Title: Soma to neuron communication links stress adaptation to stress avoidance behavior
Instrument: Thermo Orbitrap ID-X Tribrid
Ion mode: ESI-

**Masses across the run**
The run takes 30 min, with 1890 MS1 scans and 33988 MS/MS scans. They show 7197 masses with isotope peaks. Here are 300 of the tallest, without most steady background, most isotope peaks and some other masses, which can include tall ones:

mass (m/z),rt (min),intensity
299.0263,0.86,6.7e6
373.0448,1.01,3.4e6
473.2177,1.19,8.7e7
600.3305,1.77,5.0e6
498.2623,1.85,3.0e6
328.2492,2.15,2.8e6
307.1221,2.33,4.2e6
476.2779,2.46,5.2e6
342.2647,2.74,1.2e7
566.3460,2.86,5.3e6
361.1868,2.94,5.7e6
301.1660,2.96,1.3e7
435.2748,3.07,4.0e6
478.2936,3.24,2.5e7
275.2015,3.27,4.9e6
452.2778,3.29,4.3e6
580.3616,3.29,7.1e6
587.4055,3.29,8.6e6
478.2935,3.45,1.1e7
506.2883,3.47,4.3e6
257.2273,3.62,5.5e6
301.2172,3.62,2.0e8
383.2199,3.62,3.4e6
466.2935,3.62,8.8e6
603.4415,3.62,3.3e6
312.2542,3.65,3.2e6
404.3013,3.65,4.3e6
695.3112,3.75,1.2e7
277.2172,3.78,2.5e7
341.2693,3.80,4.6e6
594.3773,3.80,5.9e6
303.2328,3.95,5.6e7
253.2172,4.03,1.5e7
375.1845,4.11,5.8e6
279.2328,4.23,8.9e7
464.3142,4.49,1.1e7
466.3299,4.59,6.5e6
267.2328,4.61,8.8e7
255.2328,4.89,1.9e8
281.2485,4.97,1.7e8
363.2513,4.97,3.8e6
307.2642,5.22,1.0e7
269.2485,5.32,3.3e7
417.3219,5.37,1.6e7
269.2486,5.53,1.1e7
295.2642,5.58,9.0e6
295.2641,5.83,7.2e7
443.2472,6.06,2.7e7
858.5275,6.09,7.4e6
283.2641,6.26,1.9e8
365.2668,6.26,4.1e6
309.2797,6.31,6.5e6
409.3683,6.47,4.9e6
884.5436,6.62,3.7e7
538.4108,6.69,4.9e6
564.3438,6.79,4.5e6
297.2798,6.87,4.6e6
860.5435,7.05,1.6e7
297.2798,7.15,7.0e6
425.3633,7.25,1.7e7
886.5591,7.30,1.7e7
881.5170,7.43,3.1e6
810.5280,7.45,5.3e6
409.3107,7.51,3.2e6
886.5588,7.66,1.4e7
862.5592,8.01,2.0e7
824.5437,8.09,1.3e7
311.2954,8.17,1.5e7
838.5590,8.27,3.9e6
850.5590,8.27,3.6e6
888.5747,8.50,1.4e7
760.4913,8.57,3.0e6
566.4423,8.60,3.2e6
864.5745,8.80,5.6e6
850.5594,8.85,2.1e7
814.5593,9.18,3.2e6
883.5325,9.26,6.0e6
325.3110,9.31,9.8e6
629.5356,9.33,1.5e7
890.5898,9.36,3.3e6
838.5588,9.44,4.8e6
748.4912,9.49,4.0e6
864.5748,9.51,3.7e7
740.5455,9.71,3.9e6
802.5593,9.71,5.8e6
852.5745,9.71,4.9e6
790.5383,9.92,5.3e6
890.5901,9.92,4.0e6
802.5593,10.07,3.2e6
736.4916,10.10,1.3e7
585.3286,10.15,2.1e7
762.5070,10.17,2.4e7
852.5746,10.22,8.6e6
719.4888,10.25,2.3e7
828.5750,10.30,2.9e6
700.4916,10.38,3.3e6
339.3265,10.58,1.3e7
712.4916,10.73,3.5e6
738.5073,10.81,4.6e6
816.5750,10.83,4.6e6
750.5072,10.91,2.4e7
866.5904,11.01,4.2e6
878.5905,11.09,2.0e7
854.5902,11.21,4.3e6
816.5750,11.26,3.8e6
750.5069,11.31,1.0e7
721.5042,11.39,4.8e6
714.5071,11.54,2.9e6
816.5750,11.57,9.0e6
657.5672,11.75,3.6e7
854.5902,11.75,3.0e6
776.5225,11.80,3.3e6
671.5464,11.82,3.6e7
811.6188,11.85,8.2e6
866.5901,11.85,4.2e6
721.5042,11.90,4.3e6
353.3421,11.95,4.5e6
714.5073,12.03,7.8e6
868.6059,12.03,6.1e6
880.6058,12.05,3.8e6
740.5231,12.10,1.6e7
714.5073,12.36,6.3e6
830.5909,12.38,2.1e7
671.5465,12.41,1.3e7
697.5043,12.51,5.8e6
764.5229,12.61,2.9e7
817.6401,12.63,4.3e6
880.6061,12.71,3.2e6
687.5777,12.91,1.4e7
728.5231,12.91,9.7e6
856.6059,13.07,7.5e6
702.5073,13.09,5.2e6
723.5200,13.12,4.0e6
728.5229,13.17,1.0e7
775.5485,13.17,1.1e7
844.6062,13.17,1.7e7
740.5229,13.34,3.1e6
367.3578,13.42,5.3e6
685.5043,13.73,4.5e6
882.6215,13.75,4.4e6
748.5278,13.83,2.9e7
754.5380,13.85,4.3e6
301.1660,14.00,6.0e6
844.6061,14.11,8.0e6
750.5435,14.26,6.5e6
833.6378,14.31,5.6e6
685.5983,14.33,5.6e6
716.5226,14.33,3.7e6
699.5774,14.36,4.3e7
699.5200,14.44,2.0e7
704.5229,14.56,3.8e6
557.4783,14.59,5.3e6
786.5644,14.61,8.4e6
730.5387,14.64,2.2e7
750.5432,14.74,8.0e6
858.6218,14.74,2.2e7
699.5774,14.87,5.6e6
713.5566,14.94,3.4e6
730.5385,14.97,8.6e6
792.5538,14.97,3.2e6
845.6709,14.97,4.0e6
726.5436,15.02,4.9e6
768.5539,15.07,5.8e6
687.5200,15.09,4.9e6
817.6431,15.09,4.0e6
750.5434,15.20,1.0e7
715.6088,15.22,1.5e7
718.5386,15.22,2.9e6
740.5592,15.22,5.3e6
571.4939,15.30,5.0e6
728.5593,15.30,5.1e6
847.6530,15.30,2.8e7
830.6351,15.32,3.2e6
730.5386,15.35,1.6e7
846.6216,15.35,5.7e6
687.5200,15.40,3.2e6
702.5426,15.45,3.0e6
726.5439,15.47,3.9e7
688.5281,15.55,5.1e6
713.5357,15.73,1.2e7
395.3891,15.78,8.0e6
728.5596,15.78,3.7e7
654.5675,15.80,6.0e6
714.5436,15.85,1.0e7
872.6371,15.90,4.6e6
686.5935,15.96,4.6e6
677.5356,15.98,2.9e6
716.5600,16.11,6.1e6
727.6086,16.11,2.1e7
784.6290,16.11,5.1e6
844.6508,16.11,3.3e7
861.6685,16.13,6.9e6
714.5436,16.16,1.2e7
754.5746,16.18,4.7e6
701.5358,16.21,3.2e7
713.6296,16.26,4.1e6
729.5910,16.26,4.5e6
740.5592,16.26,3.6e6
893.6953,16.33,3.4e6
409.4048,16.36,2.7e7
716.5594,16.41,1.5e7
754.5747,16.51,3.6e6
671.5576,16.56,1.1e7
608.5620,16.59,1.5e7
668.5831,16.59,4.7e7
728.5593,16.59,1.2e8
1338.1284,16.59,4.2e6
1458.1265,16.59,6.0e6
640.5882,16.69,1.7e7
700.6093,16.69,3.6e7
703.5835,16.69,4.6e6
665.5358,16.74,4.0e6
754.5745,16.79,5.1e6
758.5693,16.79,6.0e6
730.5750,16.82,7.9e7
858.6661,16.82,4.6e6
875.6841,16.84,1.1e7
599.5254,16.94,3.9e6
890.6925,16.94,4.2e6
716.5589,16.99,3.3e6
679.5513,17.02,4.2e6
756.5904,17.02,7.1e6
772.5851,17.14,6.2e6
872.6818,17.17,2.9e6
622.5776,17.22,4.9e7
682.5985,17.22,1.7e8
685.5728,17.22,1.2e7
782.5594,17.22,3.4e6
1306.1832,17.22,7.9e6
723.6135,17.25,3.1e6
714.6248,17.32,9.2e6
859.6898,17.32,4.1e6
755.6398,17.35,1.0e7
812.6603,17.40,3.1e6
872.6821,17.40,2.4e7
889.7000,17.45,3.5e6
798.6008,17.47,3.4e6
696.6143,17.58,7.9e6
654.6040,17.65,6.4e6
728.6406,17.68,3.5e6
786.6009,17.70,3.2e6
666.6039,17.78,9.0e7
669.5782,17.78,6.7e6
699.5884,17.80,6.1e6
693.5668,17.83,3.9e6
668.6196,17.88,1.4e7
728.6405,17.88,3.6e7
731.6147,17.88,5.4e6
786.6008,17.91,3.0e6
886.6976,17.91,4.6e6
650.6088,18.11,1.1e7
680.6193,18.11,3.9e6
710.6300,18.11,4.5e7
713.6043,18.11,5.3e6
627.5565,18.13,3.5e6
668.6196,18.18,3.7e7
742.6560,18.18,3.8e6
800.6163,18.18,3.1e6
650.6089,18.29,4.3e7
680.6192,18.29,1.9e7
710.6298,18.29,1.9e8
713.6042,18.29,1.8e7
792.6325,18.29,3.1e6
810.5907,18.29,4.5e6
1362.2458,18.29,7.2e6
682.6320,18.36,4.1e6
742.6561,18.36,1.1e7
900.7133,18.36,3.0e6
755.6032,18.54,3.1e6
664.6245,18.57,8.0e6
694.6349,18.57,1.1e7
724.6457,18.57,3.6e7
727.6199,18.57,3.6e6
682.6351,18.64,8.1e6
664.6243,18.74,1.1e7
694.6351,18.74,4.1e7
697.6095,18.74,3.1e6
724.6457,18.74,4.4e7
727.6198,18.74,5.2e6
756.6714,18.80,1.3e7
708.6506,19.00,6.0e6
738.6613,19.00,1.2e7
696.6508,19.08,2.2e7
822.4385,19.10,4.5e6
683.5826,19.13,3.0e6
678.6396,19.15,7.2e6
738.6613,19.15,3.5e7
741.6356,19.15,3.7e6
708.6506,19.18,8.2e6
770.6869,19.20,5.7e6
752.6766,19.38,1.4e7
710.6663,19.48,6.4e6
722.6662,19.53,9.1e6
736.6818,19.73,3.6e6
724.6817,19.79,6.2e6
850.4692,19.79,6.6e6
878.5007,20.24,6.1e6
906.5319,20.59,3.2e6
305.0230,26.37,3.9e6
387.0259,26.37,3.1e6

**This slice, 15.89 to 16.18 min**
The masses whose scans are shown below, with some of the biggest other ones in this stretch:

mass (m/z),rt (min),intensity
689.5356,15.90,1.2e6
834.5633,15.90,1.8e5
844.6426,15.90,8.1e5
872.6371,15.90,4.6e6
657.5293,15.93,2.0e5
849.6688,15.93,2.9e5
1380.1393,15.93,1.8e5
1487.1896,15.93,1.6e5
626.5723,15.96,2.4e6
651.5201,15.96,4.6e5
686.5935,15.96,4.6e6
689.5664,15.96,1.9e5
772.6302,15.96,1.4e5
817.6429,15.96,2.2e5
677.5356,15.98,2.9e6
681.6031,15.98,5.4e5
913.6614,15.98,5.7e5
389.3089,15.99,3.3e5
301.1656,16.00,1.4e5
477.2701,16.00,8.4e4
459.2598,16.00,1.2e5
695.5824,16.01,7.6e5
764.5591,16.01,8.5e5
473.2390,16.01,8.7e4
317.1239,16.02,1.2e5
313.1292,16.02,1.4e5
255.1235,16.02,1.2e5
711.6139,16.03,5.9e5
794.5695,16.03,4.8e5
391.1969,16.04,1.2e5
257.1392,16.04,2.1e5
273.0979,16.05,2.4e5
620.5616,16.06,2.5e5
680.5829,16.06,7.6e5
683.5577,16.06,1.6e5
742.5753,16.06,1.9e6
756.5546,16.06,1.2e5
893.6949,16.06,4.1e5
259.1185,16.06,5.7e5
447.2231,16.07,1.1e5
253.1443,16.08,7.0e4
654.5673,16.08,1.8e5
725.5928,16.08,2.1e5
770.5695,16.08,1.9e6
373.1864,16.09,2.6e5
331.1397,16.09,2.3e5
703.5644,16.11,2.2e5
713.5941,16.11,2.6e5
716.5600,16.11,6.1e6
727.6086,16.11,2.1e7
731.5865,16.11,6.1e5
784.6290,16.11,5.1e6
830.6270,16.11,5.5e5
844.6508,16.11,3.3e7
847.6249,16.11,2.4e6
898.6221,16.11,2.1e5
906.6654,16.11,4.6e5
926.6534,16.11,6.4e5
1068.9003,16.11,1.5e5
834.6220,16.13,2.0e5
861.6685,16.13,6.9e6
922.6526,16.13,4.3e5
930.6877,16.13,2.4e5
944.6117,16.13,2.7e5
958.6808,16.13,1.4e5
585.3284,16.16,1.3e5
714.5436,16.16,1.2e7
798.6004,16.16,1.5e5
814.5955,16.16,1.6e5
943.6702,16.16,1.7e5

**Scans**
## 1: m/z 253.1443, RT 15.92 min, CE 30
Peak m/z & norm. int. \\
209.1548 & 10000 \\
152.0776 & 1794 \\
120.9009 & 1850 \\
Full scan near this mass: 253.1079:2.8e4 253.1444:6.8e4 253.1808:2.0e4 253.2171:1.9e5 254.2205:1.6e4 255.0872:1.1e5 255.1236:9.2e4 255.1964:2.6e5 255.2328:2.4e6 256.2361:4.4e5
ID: Likely formula C14H22O4 ([M-H]-, ion C14H21O4-). The spectrum may be mixed.
Annotated peaks:
209.1548 = C13H21O2- (CO2 lost)
Structure candidates for C14H22O4 [M-H]-, most likely first:
C=C1C(=O)OC(CCCCCCCC)C1C(=O)O (0.26)
4-methyl-2-octyl-5-oxo-2H-furan-3-carboxylic acid, CCCCCCCCC1OC(=O)C(C)=C1C(=O)O (0.03)
other (0.71)

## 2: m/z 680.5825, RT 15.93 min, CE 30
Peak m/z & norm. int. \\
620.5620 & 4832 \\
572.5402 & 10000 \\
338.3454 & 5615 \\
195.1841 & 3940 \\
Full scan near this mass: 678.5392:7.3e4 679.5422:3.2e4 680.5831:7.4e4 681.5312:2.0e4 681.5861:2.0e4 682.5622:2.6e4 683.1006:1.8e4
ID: Best ion formula, uncertain: C41H78NO6-.
Annotated peaks:
620.5620 = C39H74NO4- (C2H4O2 lost)
572.5402 = C38H70NO2- (C3H8O4 lost)

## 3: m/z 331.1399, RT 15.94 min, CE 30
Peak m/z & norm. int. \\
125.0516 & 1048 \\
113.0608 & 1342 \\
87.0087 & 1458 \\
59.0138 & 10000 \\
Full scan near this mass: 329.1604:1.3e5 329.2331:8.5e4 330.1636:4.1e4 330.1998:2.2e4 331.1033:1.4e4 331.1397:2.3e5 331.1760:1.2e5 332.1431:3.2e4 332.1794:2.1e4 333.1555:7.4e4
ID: Best ion formula, uncertain: C15H23O8-.
Annotated peaks:
113.0608 = C6H9O2-
87.0087 = C3H3O3-
59.0138 = C2H3O2-

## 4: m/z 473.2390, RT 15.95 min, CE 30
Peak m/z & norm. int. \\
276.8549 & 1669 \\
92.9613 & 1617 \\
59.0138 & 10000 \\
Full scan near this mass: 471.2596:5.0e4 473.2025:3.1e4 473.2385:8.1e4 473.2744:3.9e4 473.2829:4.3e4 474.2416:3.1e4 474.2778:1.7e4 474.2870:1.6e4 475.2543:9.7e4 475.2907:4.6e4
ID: Best ion formula, uncertain: C23H37O10-. This scan alone may not settle the call. The spectrum may be mixed.
Annotated peaks:
59.0138 = C2H3O2-

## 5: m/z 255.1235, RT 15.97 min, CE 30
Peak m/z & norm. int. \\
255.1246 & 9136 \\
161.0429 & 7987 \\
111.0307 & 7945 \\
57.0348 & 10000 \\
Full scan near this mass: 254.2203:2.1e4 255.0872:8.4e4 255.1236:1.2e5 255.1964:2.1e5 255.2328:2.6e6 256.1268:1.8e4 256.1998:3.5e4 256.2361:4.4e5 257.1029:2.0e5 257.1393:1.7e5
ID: Best ion formula, uncertain: C13H19O5-. This scan alone may not settle the call. The spectrum may be mixed.
Annotated peaks:
255.1246 = C13H19O5- precursor
111.0307 = C2H7O5- (C11H12 lost)
57.0348 = C3H5O- (C10H14O4 lost)
Structure candidates for C13H20O5 [M-H]-, most likely first:
Tricladic acid A, C=C(C(=O)O)C(=CCCCCCC(C)O)C(=O)O (0.07)
Tricladic acid B, C=C(C(=O)O)C(=CCCCCC(O)CC)C(=O)O (0.04)
Tricladic acid C, C=C(C(=O)O)C(=CCCCCCCCO)C(=O)O (0.03)
other (0.86)

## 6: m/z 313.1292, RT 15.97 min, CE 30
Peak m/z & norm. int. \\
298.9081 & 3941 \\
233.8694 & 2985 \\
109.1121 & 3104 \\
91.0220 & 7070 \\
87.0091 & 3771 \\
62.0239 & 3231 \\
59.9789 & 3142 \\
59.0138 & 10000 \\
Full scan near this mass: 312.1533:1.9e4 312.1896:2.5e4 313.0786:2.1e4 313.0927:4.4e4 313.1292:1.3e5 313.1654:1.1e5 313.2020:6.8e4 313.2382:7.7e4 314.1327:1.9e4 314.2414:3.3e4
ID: Best ion formula, uncertain: C15H21O7-. Another ion of the same compound would help confirm this. The spectrum may be mixed.

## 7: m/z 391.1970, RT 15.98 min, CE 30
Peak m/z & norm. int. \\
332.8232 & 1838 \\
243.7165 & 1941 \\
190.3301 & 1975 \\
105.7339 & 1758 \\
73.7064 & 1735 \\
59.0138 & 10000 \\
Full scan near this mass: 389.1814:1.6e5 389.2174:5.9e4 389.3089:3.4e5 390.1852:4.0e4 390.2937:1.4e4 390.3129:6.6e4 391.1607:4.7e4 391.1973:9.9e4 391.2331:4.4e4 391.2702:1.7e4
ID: Ion formula C18H31O9-; adduct and structure open. This scan alone may not settle the call. The spectrum may be mixed.
Annotated peaks:
59.0138 = C2H3O2-

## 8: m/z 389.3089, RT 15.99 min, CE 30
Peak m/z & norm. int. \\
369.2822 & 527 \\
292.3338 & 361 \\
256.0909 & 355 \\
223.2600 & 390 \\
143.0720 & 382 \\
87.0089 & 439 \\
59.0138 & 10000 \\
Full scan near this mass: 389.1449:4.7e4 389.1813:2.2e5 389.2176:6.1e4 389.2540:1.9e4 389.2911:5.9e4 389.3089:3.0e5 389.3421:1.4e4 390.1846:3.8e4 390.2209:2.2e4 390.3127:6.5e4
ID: Ranked ion formulas (unconfirmed): C22H45O3S- 0.44. The spectrum may be mixed.

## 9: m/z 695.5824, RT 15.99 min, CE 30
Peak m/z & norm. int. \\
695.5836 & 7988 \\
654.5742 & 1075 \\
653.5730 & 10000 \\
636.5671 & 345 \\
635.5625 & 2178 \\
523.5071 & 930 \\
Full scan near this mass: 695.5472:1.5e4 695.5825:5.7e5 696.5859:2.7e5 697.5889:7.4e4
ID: Ion formula C42H79O7-; adduct and structure open.
Annotated peaks:
695.5836 = C42H79O7- precursor
653.5730 = C40H77O6- (C2H2O lost)
635.5625 = C40H75O5- (C2H4O2 lost)

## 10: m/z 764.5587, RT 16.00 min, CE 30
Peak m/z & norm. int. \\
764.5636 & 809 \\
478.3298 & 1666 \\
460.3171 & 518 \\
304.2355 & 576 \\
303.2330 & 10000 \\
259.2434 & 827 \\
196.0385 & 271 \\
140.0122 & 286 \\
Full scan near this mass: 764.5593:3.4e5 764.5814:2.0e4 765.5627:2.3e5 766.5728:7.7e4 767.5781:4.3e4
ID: Best ion formula, uncertain: C44H79NO7P-.
Annotated peaks:
764.5636 = C44H79NO7P- precursor
478.3298 = C24H49NO6P-
303.2330 = C20H31O2-
259.2434 = C19H31-

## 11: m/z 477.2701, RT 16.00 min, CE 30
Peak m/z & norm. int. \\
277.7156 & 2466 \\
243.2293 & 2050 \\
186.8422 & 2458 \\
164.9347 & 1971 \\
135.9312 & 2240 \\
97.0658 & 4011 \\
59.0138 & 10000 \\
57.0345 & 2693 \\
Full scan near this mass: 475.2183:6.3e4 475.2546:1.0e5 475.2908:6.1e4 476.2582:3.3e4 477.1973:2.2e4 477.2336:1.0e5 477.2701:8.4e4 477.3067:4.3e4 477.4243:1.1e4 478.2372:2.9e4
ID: Best ion formula, uncertain: C23H41O10-. Another ion of the same compound would help confirm this. The spectrum may be mixed.
Annotated peaks:
97.0658 = C6H9O-
59.0138 = C2H3O2-
57.0345 = C3H5O-

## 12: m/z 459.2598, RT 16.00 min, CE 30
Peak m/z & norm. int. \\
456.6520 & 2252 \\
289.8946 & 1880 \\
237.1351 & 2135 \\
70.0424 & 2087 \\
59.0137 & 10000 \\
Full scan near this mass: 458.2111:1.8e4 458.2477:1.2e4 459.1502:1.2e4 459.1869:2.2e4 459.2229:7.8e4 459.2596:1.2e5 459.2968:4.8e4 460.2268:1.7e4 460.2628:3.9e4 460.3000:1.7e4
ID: Best ion formula, uncertain: C23H39O9-. This scan alone may not settle the call. The spectrum may be mixed.
Annotated peaks:
237.1351 = C10H21O6-
59.0137 = C2H3O2-

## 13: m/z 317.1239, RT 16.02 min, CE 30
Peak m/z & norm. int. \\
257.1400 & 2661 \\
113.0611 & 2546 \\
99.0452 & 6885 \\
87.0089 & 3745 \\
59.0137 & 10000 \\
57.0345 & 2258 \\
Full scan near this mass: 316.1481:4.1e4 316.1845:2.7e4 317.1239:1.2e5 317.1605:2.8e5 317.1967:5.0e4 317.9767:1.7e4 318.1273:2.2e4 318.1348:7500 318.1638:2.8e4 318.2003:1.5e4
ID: Best ion formula, uncertain: C14H21O8-. The spectrum may be mixed.
Annotated peaks:
113.0611 = C6H9O2-
99.0452 = C5H7O2-
87.0089 = C3H3O3-
59.0137 = C2H3O2-
57.0345 = C3H5O-

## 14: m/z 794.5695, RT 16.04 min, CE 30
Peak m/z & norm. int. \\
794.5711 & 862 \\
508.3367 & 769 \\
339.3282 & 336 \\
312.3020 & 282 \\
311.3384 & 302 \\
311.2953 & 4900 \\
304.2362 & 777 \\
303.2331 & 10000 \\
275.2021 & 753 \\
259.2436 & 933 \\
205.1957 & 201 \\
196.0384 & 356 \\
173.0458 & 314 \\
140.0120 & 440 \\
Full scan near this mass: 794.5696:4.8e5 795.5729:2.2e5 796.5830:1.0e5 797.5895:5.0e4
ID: The fragments point to phosphatidylethanolamine: PE 20:0_20:4, C45H82NO8P, [M-H]-.
Annotated peaks:
794.5711 = C45H81NO8P- precursor
311.2953 = C20H39O2-
303.2331 = C20H31O2-
275.2021 = C18H27O2-
259.2436 = C19H31-
140.0120 = C2H7NO4P-

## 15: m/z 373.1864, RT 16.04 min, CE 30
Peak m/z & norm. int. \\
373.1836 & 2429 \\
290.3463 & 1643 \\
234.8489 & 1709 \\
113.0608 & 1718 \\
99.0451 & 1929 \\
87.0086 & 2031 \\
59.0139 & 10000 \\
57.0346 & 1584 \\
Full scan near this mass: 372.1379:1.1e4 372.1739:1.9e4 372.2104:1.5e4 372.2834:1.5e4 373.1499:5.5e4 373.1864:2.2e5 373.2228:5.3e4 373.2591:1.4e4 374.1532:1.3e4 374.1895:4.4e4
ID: Ion formula C18H29O8-; adduct and structure open.
Annotated peaks:
373.1836 = C18H29O8- precursor
113.0608 = C6H9O2-
99.0451 = C5H7O2-
87.0086 = C3H3O3-
59.0139 = C2H3O2-
57.0346 = C3H5O-

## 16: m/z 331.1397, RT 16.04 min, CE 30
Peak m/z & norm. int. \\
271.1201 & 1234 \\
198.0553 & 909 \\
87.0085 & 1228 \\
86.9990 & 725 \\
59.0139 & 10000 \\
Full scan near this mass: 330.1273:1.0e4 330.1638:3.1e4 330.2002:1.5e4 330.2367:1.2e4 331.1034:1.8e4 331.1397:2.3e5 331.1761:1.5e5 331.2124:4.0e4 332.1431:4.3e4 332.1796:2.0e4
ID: Ion formula C15H23O8-; adduct and structure open.
Annotated peaks:
87.0085 = C3H3O3-
59.0139 = C2H3O2-

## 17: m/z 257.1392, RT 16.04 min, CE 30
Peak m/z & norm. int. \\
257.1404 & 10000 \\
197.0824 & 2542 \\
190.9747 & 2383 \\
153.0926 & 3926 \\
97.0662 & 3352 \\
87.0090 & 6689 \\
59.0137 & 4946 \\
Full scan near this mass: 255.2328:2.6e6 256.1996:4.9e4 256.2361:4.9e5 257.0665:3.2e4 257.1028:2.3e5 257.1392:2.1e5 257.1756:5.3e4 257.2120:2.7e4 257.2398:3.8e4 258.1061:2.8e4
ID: Ion formula C13H21O5-; adduct and structure open.
Annotated peaks:
257.1404 = C13H21O5- precursor
197.0824 = C10H13O4- (C3H8O lost)
153.0926 = C9H13O2- (C4H8O3 lost)
97.0662 = C6H9O- (C7H12O4 lost)
87.0090 = C3H3O3- (C10H18O2 lost)
59.0137 = C2H3O2- (C11H18O3 lost)

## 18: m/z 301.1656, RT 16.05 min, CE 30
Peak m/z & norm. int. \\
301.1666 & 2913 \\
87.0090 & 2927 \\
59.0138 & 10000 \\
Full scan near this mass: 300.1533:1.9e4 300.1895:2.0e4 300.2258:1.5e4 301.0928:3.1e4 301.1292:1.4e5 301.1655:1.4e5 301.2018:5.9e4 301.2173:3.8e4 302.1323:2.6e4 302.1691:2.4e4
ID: Ion formula C15H25O6-; adduct and structure open.
Annotated peaks:
301.1666 = C15H25O6- precursor
87.0090 = C3H3O3-
59.0138 = C2H3O2-

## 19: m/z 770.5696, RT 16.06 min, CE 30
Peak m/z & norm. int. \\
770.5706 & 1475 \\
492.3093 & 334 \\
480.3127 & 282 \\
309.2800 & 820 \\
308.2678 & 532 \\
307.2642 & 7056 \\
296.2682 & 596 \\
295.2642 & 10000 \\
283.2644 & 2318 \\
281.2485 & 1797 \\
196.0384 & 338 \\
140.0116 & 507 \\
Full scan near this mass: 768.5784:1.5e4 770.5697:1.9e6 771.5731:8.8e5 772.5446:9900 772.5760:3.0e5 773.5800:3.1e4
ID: Level 3: PE 19:1_19:1 | C43H82NO8P | [M-H]-.
Annotated peaks:
770.5706 = C43H81NO8P- precursor
309.2800 = C20H37O2-
307.2642 = C20H35O2-
295.2642 = C19H35O2-
283.2644 = C18H35O2-
281.2485 = C18H33O2-
140.0116 = C2H7NO4P-

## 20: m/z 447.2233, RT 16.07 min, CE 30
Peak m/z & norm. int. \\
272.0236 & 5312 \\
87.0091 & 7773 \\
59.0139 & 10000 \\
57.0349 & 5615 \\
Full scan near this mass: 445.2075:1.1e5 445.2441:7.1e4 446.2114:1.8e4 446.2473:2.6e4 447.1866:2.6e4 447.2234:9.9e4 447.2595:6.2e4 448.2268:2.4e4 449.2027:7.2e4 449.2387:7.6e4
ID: Ion formula C21H35O10-; adduct and structure open.
Annotated peaks:
87.0091 = C3H3O3-
59.0139 = C2H3O2-
57.0349 = C3H5O-

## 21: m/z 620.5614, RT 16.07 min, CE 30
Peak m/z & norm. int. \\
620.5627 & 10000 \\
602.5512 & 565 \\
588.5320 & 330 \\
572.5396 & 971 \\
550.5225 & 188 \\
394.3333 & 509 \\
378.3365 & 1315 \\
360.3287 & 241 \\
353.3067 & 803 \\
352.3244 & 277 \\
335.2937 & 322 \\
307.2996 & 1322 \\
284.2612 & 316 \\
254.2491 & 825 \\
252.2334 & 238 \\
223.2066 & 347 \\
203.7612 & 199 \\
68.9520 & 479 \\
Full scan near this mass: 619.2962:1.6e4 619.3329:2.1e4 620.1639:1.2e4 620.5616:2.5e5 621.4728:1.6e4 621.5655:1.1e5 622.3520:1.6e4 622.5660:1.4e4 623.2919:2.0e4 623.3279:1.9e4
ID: Appears at about the same time as scan 2, and the two masses fit one molecule, C39H75NO4, as [M+CH3COO]- there and [M-H]- here. [M-H]- of Cer 39:2;O3, C39H75NO4.
Annotated peaks:
620.5627 = C39H74NO4- precursor
602.5512 = C39H72NO3- (H2O lost)
572.5396 = C38H70NO2- (CH4O2 lost)
394.3333 = C24H44NO3-
378.3365 = C24H44NO2-
353.3067 = C22H41O3-
307.2996 = C21H39O-
254.2491 = C16H32NO-
252.2334 = C16H30NO-
223.2066 = C15H27O-

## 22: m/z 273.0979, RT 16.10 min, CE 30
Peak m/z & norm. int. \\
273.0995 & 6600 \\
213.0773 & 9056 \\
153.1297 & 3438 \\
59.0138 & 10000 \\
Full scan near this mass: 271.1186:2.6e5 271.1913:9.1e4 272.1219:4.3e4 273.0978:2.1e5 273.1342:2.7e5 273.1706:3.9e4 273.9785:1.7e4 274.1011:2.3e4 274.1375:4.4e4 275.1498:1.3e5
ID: Ion formula C12H17O7-; adduct and structure open.
Annotated peaks:
273.0995 = C12H17O7- precursor
213.0773 = C10H13O5- (C2H4O2 lost)
59.0138 = C2H3O2-

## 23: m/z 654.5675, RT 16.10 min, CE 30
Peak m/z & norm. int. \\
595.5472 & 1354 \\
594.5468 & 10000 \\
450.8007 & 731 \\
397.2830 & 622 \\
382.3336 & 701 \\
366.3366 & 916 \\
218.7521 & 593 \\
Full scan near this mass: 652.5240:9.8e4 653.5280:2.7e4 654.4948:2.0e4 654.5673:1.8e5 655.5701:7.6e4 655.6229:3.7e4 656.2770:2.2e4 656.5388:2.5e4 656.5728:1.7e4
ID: Ion formula C39H76NO6-; adduct and structure open.
Annotated peaks:
594.5468 = C37H72NO4- (C2H4O2 lost)
382.3336 = C23H44NO3-
366.3366 = C23H44NO2-

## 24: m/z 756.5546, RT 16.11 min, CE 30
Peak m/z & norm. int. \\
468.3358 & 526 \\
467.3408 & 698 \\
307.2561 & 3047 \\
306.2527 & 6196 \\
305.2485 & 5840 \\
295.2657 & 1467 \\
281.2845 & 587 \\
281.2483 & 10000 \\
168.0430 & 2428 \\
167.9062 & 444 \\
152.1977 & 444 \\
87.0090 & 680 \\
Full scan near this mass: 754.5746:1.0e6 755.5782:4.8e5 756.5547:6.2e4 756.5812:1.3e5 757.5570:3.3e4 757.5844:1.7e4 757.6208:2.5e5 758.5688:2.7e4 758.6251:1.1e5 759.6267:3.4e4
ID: Likely the lipid PC 34:2 (C42H80NO8P, [M-H]-). The spectrum may be mixed.
Annotated peaks:
305.2485 = C20H33O2-
281.2845 = C19H37O-
281.2483 = C18H33O2-
168.0430 = C4H11NO4P-
87.0090 = C3H3O3-

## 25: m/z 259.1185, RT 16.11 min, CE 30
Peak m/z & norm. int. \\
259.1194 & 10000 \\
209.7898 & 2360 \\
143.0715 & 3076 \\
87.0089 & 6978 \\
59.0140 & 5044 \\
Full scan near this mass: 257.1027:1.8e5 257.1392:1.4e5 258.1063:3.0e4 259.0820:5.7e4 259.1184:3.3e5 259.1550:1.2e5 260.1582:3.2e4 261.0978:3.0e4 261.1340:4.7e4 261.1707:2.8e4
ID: Ion formula C12H19O6-; adduct and structure open.
Annotated peaks:
259.1194 = C12H19O6- precursor
143.0715 = C7H11O3- (C5H8O3 lost)
87.0089 = C3H3O3- (C9H16O3 lost)
59.0140 = C2H3O2-

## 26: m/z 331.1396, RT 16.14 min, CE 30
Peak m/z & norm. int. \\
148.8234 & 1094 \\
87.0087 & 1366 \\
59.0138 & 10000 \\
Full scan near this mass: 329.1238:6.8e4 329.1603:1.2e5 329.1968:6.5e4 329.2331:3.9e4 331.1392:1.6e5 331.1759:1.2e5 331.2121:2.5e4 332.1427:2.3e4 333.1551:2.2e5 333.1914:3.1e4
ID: Ion formula C15H23O8-; adduct and structure open.
Annotated peaks:
87.0087 = C3H3O3-
59.0138 = C2H3O2-

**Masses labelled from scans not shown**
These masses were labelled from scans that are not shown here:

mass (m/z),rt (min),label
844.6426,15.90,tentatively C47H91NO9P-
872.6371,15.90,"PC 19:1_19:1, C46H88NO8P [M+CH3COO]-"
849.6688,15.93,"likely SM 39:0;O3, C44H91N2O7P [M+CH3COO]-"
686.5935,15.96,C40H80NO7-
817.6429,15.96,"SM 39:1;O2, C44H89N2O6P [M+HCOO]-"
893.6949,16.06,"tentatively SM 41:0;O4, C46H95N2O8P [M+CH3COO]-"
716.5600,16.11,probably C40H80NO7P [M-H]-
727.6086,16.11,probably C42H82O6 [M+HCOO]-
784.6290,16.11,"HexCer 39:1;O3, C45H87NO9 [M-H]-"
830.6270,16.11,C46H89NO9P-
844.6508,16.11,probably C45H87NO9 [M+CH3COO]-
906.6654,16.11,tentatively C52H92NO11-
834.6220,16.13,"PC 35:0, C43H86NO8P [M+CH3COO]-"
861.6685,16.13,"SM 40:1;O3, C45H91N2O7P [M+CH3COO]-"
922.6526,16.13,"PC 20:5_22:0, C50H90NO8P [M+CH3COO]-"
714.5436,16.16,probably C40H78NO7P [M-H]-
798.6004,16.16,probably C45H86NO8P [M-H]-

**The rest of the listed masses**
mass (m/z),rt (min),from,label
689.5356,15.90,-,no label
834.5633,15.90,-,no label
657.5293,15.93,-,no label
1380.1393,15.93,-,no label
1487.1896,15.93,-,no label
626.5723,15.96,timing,probably [M-H]- of the molecule that gives 686.5935 (C38H77NO5)
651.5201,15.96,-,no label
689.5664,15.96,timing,probably [M+NO3]- of the molecule that gives 686.5935 (C38H77NO5)
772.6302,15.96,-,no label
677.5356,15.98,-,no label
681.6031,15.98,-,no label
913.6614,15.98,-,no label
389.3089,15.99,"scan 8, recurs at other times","no label (perhaps background, or a peak's tail)"
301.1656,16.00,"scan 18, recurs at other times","C15H25O6- (perhaps background, or a peak's tail)"
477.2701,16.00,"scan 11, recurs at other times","tentatively C23H41O10- (the spectrum may be mixed) (perhaps background, or a peak's tail)"
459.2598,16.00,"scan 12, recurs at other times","tentatively C23H39O9- (the spectrum may be mixed) (perhaps background, or a peak's tail)"
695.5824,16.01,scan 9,C42H79O7-
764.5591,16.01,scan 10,tentatively C44H79NO7P-
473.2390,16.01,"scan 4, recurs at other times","tentatively C23H37O10- (the spectrum may be mixed) (perhaps background, or a peak's tail)"
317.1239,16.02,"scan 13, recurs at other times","tentatively C14H21O8- (the spectrum may be mixed) (perhaps background, or a peak's tail)"
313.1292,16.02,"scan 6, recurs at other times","tentatively C15H21O7- (the spectrum may be mixed) (perhaps background, or a peak's tail)"
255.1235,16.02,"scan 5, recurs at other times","tentatively C13H19O5- (the spectrum may be mixed) (perhaps background, or a peak's tail)"
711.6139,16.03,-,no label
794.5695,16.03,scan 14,"PE 20:0_20:4, C45H82NO8P [M-H]-"
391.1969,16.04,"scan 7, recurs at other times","probably C18H31O9- (the spectrum may be mixed) (perhaps background, or a peak's tail)"
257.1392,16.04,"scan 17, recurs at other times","C13H21O5- (perhaps background, or a peak's tail)"
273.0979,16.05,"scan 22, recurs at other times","C12H17O7- (perhaps background, or a peak's tail)"
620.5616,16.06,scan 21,"Cer 39:2;O3, C39H75NO4 [M-H]-"
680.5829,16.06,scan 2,tentatively C41H78NO6-
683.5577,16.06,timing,probably [M+NO3]- of the molecule that gives 620.5616 (Cer 39:2;O3)
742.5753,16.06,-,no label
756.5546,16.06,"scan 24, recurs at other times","likely PC 34:2, C42H80NO8P [M-H]- (the spectrum may be mixed) (perhaps background, or a peak's tail)"
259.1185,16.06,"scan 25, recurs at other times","C12H19O6- (perhaps background, or a peak's tail)"
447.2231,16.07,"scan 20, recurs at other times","C21H35O10- (perhaps background, or a peak's tail)"
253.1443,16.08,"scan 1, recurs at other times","probably C14H22O4 [M-H]- (the spectrum may be mixed) (perhaps background, or a peak's tail)"
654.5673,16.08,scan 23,C39H76NO6-
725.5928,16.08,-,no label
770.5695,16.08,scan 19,"PE 19:1_19:1, C43H82NO8P [M-H]-"
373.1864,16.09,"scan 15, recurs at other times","C18H29O8- (perhaps background, or a peak's tail)"
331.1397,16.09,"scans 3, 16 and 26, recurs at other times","tentatively C15H23O8- (perhaps background, or a peak's tail)"
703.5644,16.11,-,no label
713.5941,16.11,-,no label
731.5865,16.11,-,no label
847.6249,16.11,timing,probably [M+NO3]- of the molecule that gives 784.6290 (HexCer 39:1;O3)
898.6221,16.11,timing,probably [M+CF3COO]- of the molecule that gives 784.6290 (HexCer 39:1;O3)
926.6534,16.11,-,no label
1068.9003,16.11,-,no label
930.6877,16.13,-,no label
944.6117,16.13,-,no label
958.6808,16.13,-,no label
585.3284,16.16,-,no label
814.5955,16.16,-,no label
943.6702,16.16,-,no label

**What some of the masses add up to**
- At 15.96 min, 3 masses probably come from one molecule, C38H77NO5: 686.5935 [M+CH3COO]-, 626.5723 [M-H]- and 689.5664 [M+NO3]-.
- At 16.06 min, 2 masses probably come from one molecule, Cer 39:2;O3 (C39H75NO4): 620.5616 [M-H]- and 683.5577 [M+NO3]-.
- At 16.11 min, 3 masses probably come from one molecule, HexCer 39:1;O3 (C45H87NO9): 784.6290 [M-H]-, 847.6249 [M+NO3]- and 898.6221 [M+CF3COO]-.